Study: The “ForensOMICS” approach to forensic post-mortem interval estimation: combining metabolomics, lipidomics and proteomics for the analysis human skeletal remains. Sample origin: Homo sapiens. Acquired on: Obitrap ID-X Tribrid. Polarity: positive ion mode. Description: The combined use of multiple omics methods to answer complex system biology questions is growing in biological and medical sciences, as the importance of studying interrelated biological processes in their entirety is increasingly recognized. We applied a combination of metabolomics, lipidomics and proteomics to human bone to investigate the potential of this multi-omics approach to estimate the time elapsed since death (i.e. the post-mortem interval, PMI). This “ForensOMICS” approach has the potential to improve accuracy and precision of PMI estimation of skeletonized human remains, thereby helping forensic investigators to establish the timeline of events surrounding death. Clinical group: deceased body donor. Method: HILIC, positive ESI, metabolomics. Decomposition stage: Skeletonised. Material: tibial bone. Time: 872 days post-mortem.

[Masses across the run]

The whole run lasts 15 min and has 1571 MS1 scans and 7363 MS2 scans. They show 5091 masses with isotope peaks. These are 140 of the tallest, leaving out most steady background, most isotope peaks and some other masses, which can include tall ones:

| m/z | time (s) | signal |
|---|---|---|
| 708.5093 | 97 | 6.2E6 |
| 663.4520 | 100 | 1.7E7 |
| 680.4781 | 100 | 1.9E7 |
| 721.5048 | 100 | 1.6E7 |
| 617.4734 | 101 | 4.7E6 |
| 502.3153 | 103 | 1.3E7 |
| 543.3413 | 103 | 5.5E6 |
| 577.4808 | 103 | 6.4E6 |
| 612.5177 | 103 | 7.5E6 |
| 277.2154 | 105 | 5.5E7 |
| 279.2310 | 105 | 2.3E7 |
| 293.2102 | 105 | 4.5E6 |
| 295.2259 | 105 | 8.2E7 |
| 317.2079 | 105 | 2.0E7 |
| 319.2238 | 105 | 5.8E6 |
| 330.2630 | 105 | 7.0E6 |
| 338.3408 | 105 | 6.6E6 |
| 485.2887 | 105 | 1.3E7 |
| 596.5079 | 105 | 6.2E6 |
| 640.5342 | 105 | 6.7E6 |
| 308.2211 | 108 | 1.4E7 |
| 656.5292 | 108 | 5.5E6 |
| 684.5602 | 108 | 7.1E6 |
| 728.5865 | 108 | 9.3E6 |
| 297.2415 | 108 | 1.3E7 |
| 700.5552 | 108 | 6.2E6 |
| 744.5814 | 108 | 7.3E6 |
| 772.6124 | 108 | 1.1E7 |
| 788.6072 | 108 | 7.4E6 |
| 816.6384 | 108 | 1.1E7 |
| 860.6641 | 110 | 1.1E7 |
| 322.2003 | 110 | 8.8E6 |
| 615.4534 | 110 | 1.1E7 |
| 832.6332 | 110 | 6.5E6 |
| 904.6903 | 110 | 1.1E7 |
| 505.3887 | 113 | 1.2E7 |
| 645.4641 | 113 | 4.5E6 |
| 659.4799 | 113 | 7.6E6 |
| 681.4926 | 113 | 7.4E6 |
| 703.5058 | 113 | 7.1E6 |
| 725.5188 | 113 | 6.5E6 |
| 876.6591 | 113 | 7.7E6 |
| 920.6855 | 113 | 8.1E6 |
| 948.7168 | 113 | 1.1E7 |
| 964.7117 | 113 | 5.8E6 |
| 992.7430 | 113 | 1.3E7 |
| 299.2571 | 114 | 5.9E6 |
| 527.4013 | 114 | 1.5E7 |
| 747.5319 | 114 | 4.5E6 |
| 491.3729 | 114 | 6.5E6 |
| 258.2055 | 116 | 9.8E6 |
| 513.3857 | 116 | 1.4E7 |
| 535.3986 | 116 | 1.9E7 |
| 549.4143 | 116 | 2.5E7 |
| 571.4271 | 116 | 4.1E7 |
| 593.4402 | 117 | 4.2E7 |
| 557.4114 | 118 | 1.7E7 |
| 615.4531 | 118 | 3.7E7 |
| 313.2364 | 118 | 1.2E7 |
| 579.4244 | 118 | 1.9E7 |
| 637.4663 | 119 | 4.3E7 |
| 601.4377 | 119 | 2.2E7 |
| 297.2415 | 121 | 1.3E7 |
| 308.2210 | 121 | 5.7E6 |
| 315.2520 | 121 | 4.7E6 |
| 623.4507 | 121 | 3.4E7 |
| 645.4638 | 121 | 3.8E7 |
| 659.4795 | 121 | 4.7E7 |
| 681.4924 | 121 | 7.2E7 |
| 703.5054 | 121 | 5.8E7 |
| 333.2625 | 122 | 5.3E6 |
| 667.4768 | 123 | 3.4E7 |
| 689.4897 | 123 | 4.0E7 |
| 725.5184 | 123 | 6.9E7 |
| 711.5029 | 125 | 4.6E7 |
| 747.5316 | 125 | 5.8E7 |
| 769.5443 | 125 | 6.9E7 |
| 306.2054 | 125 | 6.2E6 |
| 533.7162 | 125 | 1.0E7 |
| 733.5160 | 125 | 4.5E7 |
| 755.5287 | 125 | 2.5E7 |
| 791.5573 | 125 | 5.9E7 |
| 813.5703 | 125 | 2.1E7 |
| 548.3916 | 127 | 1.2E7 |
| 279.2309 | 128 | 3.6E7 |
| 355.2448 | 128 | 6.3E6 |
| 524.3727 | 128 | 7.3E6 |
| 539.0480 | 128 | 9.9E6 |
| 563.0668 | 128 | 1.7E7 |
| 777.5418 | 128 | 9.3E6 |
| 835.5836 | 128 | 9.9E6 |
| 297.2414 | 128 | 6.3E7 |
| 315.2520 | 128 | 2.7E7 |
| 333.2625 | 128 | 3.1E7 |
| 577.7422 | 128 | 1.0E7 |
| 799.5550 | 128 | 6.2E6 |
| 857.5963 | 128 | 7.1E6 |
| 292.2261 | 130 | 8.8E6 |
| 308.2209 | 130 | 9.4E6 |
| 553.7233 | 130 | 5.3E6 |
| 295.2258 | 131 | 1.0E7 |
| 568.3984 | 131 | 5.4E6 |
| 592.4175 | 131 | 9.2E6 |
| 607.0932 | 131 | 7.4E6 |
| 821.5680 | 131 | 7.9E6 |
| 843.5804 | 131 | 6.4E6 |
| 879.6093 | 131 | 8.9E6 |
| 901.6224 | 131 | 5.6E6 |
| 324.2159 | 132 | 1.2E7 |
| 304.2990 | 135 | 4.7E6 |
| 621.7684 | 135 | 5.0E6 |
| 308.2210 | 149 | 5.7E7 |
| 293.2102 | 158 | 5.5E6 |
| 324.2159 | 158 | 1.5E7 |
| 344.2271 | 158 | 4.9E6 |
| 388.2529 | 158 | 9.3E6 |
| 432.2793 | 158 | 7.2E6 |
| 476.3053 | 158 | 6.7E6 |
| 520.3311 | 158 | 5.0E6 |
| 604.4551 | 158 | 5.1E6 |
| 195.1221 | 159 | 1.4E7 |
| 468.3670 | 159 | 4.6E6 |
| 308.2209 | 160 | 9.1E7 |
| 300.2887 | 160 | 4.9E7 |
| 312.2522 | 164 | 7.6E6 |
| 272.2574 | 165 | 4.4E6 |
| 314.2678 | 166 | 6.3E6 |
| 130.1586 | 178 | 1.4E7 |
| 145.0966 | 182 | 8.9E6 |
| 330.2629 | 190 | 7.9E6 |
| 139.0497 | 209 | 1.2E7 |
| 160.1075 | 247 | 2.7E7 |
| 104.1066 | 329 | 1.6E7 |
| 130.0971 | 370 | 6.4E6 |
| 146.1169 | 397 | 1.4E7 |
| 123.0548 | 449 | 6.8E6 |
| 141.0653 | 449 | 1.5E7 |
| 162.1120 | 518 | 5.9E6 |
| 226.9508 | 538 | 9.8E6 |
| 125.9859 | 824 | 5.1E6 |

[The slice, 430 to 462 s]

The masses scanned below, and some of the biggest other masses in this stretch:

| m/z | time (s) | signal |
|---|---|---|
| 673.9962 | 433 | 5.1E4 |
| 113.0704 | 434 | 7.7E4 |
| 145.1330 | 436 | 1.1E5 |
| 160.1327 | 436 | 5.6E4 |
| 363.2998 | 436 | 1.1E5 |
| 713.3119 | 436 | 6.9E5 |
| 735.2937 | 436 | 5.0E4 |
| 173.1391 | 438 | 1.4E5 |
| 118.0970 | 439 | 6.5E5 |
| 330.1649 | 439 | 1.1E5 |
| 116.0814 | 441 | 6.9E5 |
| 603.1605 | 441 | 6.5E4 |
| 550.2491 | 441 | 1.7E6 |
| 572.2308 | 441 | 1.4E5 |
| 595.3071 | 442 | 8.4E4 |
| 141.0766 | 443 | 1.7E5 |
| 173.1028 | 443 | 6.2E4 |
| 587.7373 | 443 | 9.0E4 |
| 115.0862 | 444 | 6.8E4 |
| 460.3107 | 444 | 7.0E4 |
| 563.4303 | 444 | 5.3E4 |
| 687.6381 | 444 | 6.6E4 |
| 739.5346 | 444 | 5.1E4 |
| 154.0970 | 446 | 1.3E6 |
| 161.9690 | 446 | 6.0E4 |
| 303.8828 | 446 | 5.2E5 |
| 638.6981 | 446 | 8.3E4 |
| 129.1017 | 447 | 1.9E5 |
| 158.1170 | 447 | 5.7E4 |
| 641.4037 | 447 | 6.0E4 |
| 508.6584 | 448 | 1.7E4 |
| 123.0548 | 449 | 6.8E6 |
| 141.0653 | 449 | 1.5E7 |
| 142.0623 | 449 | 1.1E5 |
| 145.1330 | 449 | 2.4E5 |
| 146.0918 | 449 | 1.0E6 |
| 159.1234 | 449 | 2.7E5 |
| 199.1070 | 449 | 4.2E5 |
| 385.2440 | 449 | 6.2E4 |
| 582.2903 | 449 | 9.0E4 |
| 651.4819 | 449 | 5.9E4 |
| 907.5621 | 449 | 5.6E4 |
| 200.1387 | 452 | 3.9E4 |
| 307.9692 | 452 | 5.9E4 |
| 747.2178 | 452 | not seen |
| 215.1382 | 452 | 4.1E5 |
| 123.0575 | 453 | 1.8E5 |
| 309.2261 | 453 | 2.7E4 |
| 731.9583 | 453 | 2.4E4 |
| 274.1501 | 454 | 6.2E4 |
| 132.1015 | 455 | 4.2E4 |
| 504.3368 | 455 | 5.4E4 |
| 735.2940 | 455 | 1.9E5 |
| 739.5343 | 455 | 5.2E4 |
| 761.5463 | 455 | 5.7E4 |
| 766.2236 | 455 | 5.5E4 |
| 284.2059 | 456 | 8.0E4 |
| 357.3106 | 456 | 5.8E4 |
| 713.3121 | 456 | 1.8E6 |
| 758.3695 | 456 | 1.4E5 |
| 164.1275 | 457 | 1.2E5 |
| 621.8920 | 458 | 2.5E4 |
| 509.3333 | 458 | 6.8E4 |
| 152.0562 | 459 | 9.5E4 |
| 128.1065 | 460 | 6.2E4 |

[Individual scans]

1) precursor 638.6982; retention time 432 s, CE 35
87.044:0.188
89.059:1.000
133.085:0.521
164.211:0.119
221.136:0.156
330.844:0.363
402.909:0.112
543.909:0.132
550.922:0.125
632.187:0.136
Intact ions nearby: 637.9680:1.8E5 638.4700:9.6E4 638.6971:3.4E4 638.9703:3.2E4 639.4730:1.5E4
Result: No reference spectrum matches. No confident formula. The spectrum may be mixed.

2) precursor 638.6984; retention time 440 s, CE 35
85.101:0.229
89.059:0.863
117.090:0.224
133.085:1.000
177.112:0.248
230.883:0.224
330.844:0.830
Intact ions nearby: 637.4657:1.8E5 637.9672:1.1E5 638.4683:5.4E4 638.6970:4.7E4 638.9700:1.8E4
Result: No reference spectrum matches. No confident formula. The spectrum may be mixed.

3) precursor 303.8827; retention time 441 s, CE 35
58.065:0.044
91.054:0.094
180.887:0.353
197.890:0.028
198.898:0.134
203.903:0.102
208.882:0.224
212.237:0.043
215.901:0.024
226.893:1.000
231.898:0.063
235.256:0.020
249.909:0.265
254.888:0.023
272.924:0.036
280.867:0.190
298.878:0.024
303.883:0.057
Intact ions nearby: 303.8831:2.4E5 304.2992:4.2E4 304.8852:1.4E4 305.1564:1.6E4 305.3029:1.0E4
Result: Likely inorganic or metal-containing ion. (p = 0.80)

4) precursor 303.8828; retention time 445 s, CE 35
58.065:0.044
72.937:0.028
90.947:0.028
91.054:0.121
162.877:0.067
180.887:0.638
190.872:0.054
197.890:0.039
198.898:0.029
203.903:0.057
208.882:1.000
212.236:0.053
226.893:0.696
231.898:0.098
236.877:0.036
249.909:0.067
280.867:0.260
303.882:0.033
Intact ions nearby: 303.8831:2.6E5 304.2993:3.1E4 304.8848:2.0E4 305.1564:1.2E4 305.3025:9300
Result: Likely inorganic or metal-containing ion. (p = 0.80)

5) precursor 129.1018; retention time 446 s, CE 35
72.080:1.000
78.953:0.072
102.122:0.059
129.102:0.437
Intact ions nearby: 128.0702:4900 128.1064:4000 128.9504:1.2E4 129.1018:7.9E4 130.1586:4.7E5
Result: C6H13N2O+; most likely C6H12N2O as [M+H]+. No structure assigned. (p = 0.82).
Assigned peaks:
- 72.080 C4H10N+ (C2H3NO lost)
- 129.102 C6H13N2O+ precursor

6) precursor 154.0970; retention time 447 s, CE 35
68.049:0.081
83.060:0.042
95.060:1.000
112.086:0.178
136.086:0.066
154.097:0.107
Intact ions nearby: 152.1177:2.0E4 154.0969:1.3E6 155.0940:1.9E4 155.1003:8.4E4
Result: Neutral formula C7H11N3O ([M+H]+); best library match N-Acetylhistamine, SMILES CC(O)=NCCc1cnc[nH]1.
Assigned peaks:
- 68.049 C4H6N+ (C3H6N2O lost)
- 83.060 C4H7N2+ (piece *Cc1cnc[nH]1)
- 95.060 C5H7N2+ (piece *CCc1cnc[nH]1)
- 112.086 C5H10N3+ (C2H2O lost)
- 136.086 C7H10N3+ (H2O lost)
- 154.097 C7H12N3O+ precursor

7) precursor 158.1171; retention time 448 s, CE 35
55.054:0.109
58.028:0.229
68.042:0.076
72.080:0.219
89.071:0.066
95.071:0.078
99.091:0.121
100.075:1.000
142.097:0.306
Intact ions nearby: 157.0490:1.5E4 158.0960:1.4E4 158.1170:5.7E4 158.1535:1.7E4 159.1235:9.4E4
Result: The ion is C8H16NO2+. (p = 0.98).
Assigned peaks:
- 55.054 C4H7+ (C4H9NO2 lost)
- 58.028 C2H4NO+ (C6H12O lost)
- 72.080 C4H10N+ (C4H6O2 lost)
- 100.075 C5H10NO+ (C3H6O lost)
Ranked candidates for C8H15NO2 [M+H]+:
- 4-morpholin-4-ylbutan-2-one, CC(=O)CCN1CCOCC1 12%
- other 88%

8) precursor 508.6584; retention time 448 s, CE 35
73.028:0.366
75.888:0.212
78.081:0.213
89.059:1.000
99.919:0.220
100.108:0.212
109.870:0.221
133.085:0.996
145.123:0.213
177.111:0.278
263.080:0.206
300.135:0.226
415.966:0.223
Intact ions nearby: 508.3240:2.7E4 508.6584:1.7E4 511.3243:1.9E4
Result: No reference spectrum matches. No confident formula. The spectrum may be mixed.

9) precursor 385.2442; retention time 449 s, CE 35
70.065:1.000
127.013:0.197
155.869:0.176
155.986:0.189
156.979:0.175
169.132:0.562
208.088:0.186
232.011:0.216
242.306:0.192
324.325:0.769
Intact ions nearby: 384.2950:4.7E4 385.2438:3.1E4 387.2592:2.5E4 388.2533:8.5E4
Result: C18H33N4O5+; most likely C18H32N4O5 as [M+H]+. No structure assigned. (p = 0.89). Class: Polypeptides. This scan alone may not settle the call.
Assigned peaks:
- 70.065 C4H8N+
- 127.013 C4H3N2O3+
- 169.132 C9H17N2O+
- 208.088 C15H12O+•

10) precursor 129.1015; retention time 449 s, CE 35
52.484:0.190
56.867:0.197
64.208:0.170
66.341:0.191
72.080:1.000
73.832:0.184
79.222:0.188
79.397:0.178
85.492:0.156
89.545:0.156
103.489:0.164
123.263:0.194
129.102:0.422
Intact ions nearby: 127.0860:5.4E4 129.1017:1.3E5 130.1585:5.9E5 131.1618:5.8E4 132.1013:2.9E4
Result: The ion is C6H13N2O+. This scan alone may not settle the call. Some main peaks are unassigned, so the spectrum may be mixed.

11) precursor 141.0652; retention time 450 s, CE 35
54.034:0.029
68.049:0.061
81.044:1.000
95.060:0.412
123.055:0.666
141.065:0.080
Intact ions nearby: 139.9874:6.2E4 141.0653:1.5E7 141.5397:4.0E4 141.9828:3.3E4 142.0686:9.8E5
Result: Likely imidazole propionate, O=C(O)CCc1c[nH]cn1 (C6H8N2O2, [M+H]+). (p = 0.70). Class: Azoles.
Assigned peaks:
- 68.049 C4H6N+ (C2H3NO2 lost)
- 81.044 C4H5N2+ (piece *Cc1c[nH]cn1)
- 95.060 C5H7N2+ (CH2O2 lost)
- 123.055 C6H7N2O+ (H2O lost)
- 141.065 C6H9N2O2+ precursor
Ranked candidates for C6H8N2O2 [M+H]+:
- imidazole propionate, O=C(O)CCc1c[nH]cn1 70%
- other 30%

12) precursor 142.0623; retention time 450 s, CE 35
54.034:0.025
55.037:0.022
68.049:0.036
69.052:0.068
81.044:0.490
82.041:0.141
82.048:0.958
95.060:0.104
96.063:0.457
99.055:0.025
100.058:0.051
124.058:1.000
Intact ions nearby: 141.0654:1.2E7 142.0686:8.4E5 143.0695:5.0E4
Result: Tentative composition C5H13KNO+. Another ion of the same compound would help confirm this. Some main peaks are unassigned, so the spectrum may be mixed. The spectrum may be mixed.

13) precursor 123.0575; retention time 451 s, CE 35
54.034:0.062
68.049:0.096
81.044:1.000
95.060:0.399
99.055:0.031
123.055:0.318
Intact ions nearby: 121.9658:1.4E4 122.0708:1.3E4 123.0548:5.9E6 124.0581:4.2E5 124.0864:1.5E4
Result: C6H7N2O+; most likely C6H6N2O as [M+H]+. No structure assigned. (p = 0.86).
Assigned peaks:
- 54.034 C3H4N+ (C3H3NO lost)
- 68.049 C4H6N+ (C2HNO lost)
- 81.044 C4H5N2+ (C2H2O lost)
- 95.060 C5H7N2+ (CO lost)
- 123.055 C6H7N2O+ precursor
Ranked candidates for C6H6N2O [M+H]+:
- 2-Acetylpyrazine, CC(=O)c1cnccn1 14%
- other 86%

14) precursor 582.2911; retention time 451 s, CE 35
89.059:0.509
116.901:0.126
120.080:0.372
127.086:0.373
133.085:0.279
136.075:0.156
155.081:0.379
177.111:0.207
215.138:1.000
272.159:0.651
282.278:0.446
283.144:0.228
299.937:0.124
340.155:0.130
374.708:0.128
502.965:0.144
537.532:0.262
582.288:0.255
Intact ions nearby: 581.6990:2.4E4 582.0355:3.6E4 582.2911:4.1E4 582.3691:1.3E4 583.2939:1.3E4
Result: C30H40N5O7+; most likely C30H39N5O7 as [M+H]+. No structure assigned. (p = 0.98). Class: Polypeptides.
Assigned peaks:
- 120.080 C8H10N+
- 127.086 C6H11N2O+
- 136.075 C8H10NO+
- 155.081 C7H11N2O2+
- 215.138 C10H19N2O3+
- 272.159 C12H22N3O4+
- 340.155 C23H20N2O+•
- 582.288 C30H40N5O7+ precursor

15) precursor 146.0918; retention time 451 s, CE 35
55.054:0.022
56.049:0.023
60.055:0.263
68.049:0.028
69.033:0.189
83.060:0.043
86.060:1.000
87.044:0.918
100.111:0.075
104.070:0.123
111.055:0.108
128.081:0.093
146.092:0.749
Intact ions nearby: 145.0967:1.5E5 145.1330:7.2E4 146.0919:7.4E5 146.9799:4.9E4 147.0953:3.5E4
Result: [M+H]+, C5H11N3O2, NC(N)=NCCCC(=O)O, 4-guanidinobutanoic acid [level 2] Regioisomers cannot be ruled out by MS2. Belongs to Organic acids and derivatives / Carboxylic acids and derivatives.
Assigned peaks:
- 56.049 C3H6N+ (C2H6N2O2 lost)
- 68.049 C4H6N+ (CH6N2O2 lost)
- 69.033 C4H5O+ (CH7N3O lost)
- 83.060 C4H7N2+ (CH5NO2 lost)
- 86.060 C4H8NO+ (CH4N2O lost)
- 87.044 C4H7O2+ (piece *CCCC(=O)O)
- 104.070 C4H10NO2+ (CH2N2 lost)
- 111.055 C5H7N2O+ (H2O + NH3 lost)
- 128.081 C5H10N3O+ (H2O lost)
- 146.092 C5H12N3O2+ precursor

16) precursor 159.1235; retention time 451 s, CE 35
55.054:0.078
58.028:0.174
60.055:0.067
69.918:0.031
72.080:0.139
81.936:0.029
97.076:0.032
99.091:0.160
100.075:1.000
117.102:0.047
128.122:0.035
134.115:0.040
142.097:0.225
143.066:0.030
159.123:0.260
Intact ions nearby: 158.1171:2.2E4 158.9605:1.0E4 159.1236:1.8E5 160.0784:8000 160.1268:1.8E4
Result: C6H15N4O+; most likely C6H14N4O as [M+H]+. No structure assigned. (p = 0.99). Class: Carboxylic acids and derivatives.
Assigned peaks:
- 55.054 C4H7+ (C2H8N4O lost)
- 58.028 C2H4NO+ (C4H11N3 lost)
- 72.080 C4H10N+ (C2H5N3O lost)
- 99.091 C5H11N2+ (CH4N2O lost)
- 100.075 C5H10NO+ (CH5N3 lost)
- 117.102 C5H13N2O+ (CH2N2 lost)
- 142.097 C6H12N3O+ (NH3 lost)
- 159.123 C6H15N4O+ precursor
Ranked candidates for C6H14N4O [M+H]+:
- N-[4-(diaminomethylideneamino)butyl]formamide, N=C(N)NCCCCNC=O (in silico) 16%
- N=COCCCCNC(=N)N (in silico) 3%
- other 81%

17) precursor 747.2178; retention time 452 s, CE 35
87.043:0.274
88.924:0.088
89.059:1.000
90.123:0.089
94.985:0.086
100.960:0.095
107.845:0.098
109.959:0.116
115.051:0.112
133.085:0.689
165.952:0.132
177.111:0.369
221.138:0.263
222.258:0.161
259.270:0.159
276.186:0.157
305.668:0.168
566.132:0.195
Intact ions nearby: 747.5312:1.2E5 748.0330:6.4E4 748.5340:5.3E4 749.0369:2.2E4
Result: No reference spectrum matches. No confident formula.

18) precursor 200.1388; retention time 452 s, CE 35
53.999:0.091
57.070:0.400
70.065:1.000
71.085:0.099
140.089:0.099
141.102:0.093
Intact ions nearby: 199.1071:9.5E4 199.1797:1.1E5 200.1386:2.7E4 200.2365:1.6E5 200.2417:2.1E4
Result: C9H18N3O2+; most likely C9H17N3O2 as [M+H]+. No structure assigned. (p = 0.97). Class: Carboxylic acids and derivatives.
Assigned peaks:
- 57.070 C4H9+ (C5H9N3O2 lost)
- 70.065 C4H8N+ (C5H10N2O2 lost)
- 71.085 C5H11+ (C4H7N3O2 lost)
- 141.102 C7H13N2O+ (C2H5NO lost)
Ranked candidates for C9H17N3O2 [M+H]+:
- CNC(=O)C(C)NC(=O)C1CCCN1 (in silico) 20%
- other 80%

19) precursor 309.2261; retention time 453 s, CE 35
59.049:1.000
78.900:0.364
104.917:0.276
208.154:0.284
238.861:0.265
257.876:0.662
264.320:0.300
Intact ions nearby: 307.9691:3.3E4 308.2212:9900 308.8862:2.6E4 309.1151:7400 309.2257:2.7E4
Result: [M+H]+ of C15H32O6; best candidate, uncertain: PPG (5), CC(O)COC(C)COC(C)COC(C)COC(C)CO. Some main peaks are unassigned, so the spectrum may be mixed. The spectrum may be mixed.

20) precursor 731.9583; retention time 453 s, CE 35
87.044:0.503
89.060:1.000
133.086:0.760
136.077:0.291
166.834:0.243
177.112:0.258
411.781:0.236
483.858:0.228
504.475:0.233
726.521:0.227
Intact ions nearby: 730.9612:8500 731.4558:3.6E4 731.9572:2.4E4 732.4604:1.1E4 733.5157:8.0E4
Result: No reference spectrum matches. No confident formula. The spectrum may be mixed.

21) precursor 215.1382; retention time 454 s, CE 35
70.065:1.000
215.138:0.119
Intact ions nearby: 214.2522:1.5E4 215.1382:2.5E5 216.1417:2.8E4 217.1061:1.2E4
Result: The ion is C10H19N2O3+. (p = 0.95). Class: Carboxylic acids and derivatives.
Assigned peaks:
- 70.065 C4H8N+ (C6H11NO3 lost)
- 215.138 C10H19N2O3+ precursor

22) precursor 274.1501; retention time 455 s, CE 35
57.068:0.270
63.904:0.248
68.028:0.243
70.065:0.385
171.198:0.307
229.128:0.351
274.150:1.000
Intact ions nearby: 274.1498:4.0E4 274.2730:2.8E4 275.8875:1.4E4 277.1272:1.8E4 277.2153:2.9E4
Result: Tentative composition C10H20N5O4+. This scan alone may not settle the call.

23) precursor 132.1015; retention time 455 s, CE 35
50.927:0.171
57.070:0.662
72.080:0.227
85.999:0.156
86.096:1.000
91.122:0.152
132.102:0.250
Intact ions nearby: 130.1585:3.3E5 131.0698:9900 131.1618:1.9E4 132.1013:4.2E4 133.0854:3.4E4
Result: C6H14NO2+; most likely C6H13NO2 as [M+H]+. No structure assigned. (p = 0.90). Class: Carboxylic acids and derivatives.
Assigned peaks:
- 57.070 C4H9+ (C2H5NO2 lost)
- 72.080 C4H10N+ (C2H4O2 lost)
- 86.096 C5H12N+ (CH2O2 lost)
- 132.102 C6H14NO2+ precursor
Ranked candidates for C6H13NO2 [M+H]+:
- 2-(butylamino)acetic acid, CCCCNCC(=O)O 20%
- N-Isobutylglycine, CC(C)CNCC(=O)O 3%
- Isoleucine, CCC(C)C(N)C(=O)O 3%
- other 74%

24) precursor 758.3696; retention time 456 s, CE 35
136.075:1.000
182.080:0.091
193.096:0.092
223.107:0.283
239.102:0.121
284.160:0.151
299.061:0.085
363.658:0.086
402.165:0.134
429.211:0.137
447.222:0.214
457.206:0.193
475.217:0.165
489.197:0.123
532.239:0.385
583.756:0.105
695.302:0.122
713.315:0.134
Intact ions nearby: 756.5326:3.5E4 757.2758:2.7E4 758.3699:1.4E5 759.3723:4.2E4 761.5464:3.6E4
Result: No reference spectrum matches. No confident formula.

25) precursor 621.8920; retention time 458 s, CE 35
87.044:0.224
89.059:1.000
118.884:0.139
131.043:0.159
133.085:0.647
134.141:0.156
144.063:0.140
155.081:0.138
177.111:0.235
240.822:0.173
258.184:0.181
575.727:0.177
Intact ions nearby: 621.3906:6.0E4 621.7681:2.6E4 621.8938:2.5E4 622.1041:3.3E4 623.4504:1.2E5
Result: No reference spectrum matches. No confident formula. The spectrum may be mixed.

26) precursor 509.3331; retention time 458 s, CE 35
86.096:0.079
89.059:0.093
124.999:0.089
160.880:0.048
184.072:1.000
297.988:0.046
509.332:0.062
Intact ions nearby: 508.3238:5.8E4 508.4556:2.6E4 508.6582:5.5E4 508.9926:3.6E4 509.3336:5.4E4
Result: The ion is C24H50N2O7P+. (p = 0.95).
Assigned peaks:
- 86.096 C5H12N+
- 124.999 C2H6O4P+
- 184.072 C5H15NO4P+
- 509.332 C24H50N2O7P+ precursor
Ranked candidates for C24H49N2O7P [M+H]+:
- CCCCCCCCCCCCCCCC(=O)NC(COP(=O)([O-])OCC[N+](C)(C)C)C(=O)O 14%
- other 86%

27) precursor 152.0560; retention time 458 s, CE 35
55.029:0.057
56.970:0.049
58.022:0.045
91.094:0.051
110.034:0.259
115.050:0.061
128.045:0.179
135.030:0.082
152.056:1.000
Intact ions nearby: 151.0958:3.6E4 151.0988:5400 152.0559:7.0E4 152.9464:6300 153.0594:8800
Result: The ion is C5H6N5O+. (p = 1.00).
Assigned peaks:
- 55.029 C2H3N2+ (C3H3N3O lost)
- 110.034 C4H4N3O+ (CH2N2 lost)
- 135.030 C5H3N4O+ (NH3 lost)
- 152.056 C5H6N5O+ precursor

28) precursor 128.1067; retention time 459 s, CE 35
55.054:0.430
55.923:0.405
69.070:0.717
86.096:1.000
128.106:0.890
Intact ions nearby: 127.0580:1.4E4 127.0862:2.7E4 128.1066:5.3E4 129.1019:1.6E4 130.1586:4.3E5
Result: C7H14NO+; most likely C7H13NO as [M+H]+. No structure assigned. (p = 0.89).
Assigned peaks:
- 55.054 C4H7+ (C3H7NO lost)
- 69.070 C5H9+ (C2H5NO lost)
- 86.096 C5H12N+ (C2H2O lost)
- 128.106 C7H14NO+ precursor
Ranked candidates:
- 1-acetylpiperidine, CC(=O)N1CCCCC1 as [M+H]+ 36%
- 2-Aminoheptanoic acid, CCCCCC(N)C(=O)O as [M+H-H2O]+ 4%
- other 60%

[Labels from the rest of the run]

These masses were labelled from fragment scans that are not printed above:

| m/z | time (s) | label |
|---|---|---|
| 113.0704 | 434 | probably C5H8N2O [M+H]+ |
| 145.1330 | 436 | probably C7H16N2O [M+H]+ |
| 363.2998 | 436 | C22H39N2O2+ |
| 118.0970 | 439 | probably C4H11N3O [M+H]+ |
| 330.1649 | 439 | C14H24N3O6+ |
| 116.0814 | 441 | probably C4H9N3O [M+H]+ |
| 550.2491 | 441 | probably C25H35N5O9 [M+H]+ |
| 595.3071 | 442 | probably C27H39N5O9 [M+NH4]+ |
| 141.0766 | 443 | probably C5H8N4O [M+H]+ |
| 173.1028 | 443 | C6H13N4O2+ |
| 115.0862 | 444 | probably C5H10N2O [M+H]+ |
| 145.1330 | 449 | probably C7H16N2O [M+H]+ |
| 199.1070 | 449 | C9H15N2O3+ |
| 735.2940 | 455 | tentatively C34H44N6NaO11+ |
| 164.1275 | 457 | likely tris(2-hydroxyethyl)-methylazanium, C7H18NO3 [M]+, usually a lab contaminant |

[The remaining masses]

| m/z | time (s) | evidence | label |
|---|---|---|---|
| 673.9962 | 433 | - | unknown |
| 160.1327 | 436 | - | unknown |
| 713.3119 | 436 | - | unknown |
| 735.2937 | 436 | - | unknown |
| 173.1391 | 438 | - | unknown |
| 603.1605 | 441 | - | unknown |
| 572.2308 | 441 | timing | probably [M+Na]+ of the molecule that gives 550.2491 (C25H35N5O9) |
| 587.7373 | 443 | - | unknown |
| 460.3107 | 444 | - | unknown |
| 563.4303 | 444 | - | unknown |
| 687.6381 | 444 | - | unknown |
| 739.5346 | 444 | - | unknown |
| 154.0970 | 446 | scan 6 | putatively N-Acetylhistamine, C7H11N3O [M+H]+ |
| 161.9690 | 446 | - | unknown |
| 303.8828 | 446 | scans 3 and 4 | probably an inorganic or metal-containing ion |
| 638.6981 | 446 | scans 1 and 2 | unknown |
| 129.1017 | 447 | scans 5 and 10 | probably C6H12N2O [M+H]+ |
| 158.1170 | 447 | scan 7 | C8H16NO2+ |
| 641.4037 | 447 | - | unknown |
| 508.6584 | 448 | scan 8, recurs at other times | unknown (perhaps background, or a peak's tail) |
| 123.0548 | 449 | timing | probably [M+H-H2O]+ of the molecule that gives 141.0653 (likely imidazole propionate) |
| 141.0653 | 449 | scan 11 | likely imidazole propionate, C6H8N2O2 [M+H]+ |
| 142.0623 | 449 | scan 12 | tentatively C5H13KNO+ (the spectrum may be mixed) |
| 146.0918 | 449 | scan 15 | putatively 4-guanidinobutanoic acid, C5H11N3O2 [M+H]+ |
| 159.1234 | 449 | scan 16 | probably C6H14N4O [M+H]+ |
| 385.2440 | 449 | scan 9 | probably C18H32N4O5 [M+H]+ |
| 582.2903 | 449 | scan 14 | probably C30H39N5O7 [M+H]+ |
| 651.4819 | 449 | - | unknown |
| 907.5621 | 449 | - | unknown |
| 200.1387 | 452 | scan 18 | probably C9H17N3O2 [M+H]+ |
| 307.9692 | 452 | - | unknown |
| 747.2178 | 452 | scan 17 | unknown |
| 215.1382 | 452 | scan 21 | C10H19N2O3+ |
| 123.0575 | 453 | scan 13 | probably C6H6N2O [M+H]+ |
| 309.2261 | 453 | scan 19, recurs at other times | tentatively PPG (5), C15H32O6 [M+H]+ (the spectrum may be mixed), usually a lab contaminant (perhaps background, or a peak's tail) |
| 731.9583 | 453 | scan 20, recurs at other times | unknown (perhaps background, or a peak's tail) |
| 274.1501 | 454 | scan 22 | tentatively C10H20N5O4+ |
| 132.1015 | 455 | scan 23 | probably C6H13NO2 [M+H]+ |
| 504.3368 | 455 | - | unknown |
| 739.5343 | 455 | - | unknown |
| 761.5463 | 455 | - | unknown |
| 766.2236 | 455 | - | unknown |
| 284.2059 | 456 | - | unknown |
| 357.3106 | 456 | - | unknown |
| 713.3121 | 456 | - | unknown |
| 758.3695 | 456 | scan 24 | unknown |
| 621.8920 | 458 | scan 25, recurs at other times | unknown (perhaps background, or a peak's tail) |
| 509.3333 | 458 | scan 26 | C24H50N2O7P+ |
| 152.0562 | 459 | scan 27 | C5H6N5O+ |
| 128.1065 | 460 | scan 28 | probably C7H13NO [M+H]+ |

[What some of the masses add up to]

- At 441 s, 2 masses probably come from one molecule, C25H35N5O9: 550.2491 [M+H]+ and 572.2308 [M+Na]+.
- At 449 s, 2 masses probably come from one molecule, likely imidazole propionate (C6H8N2O2): 141.0653 [M+H]+ and 123.0548 [M+H-H2O]+.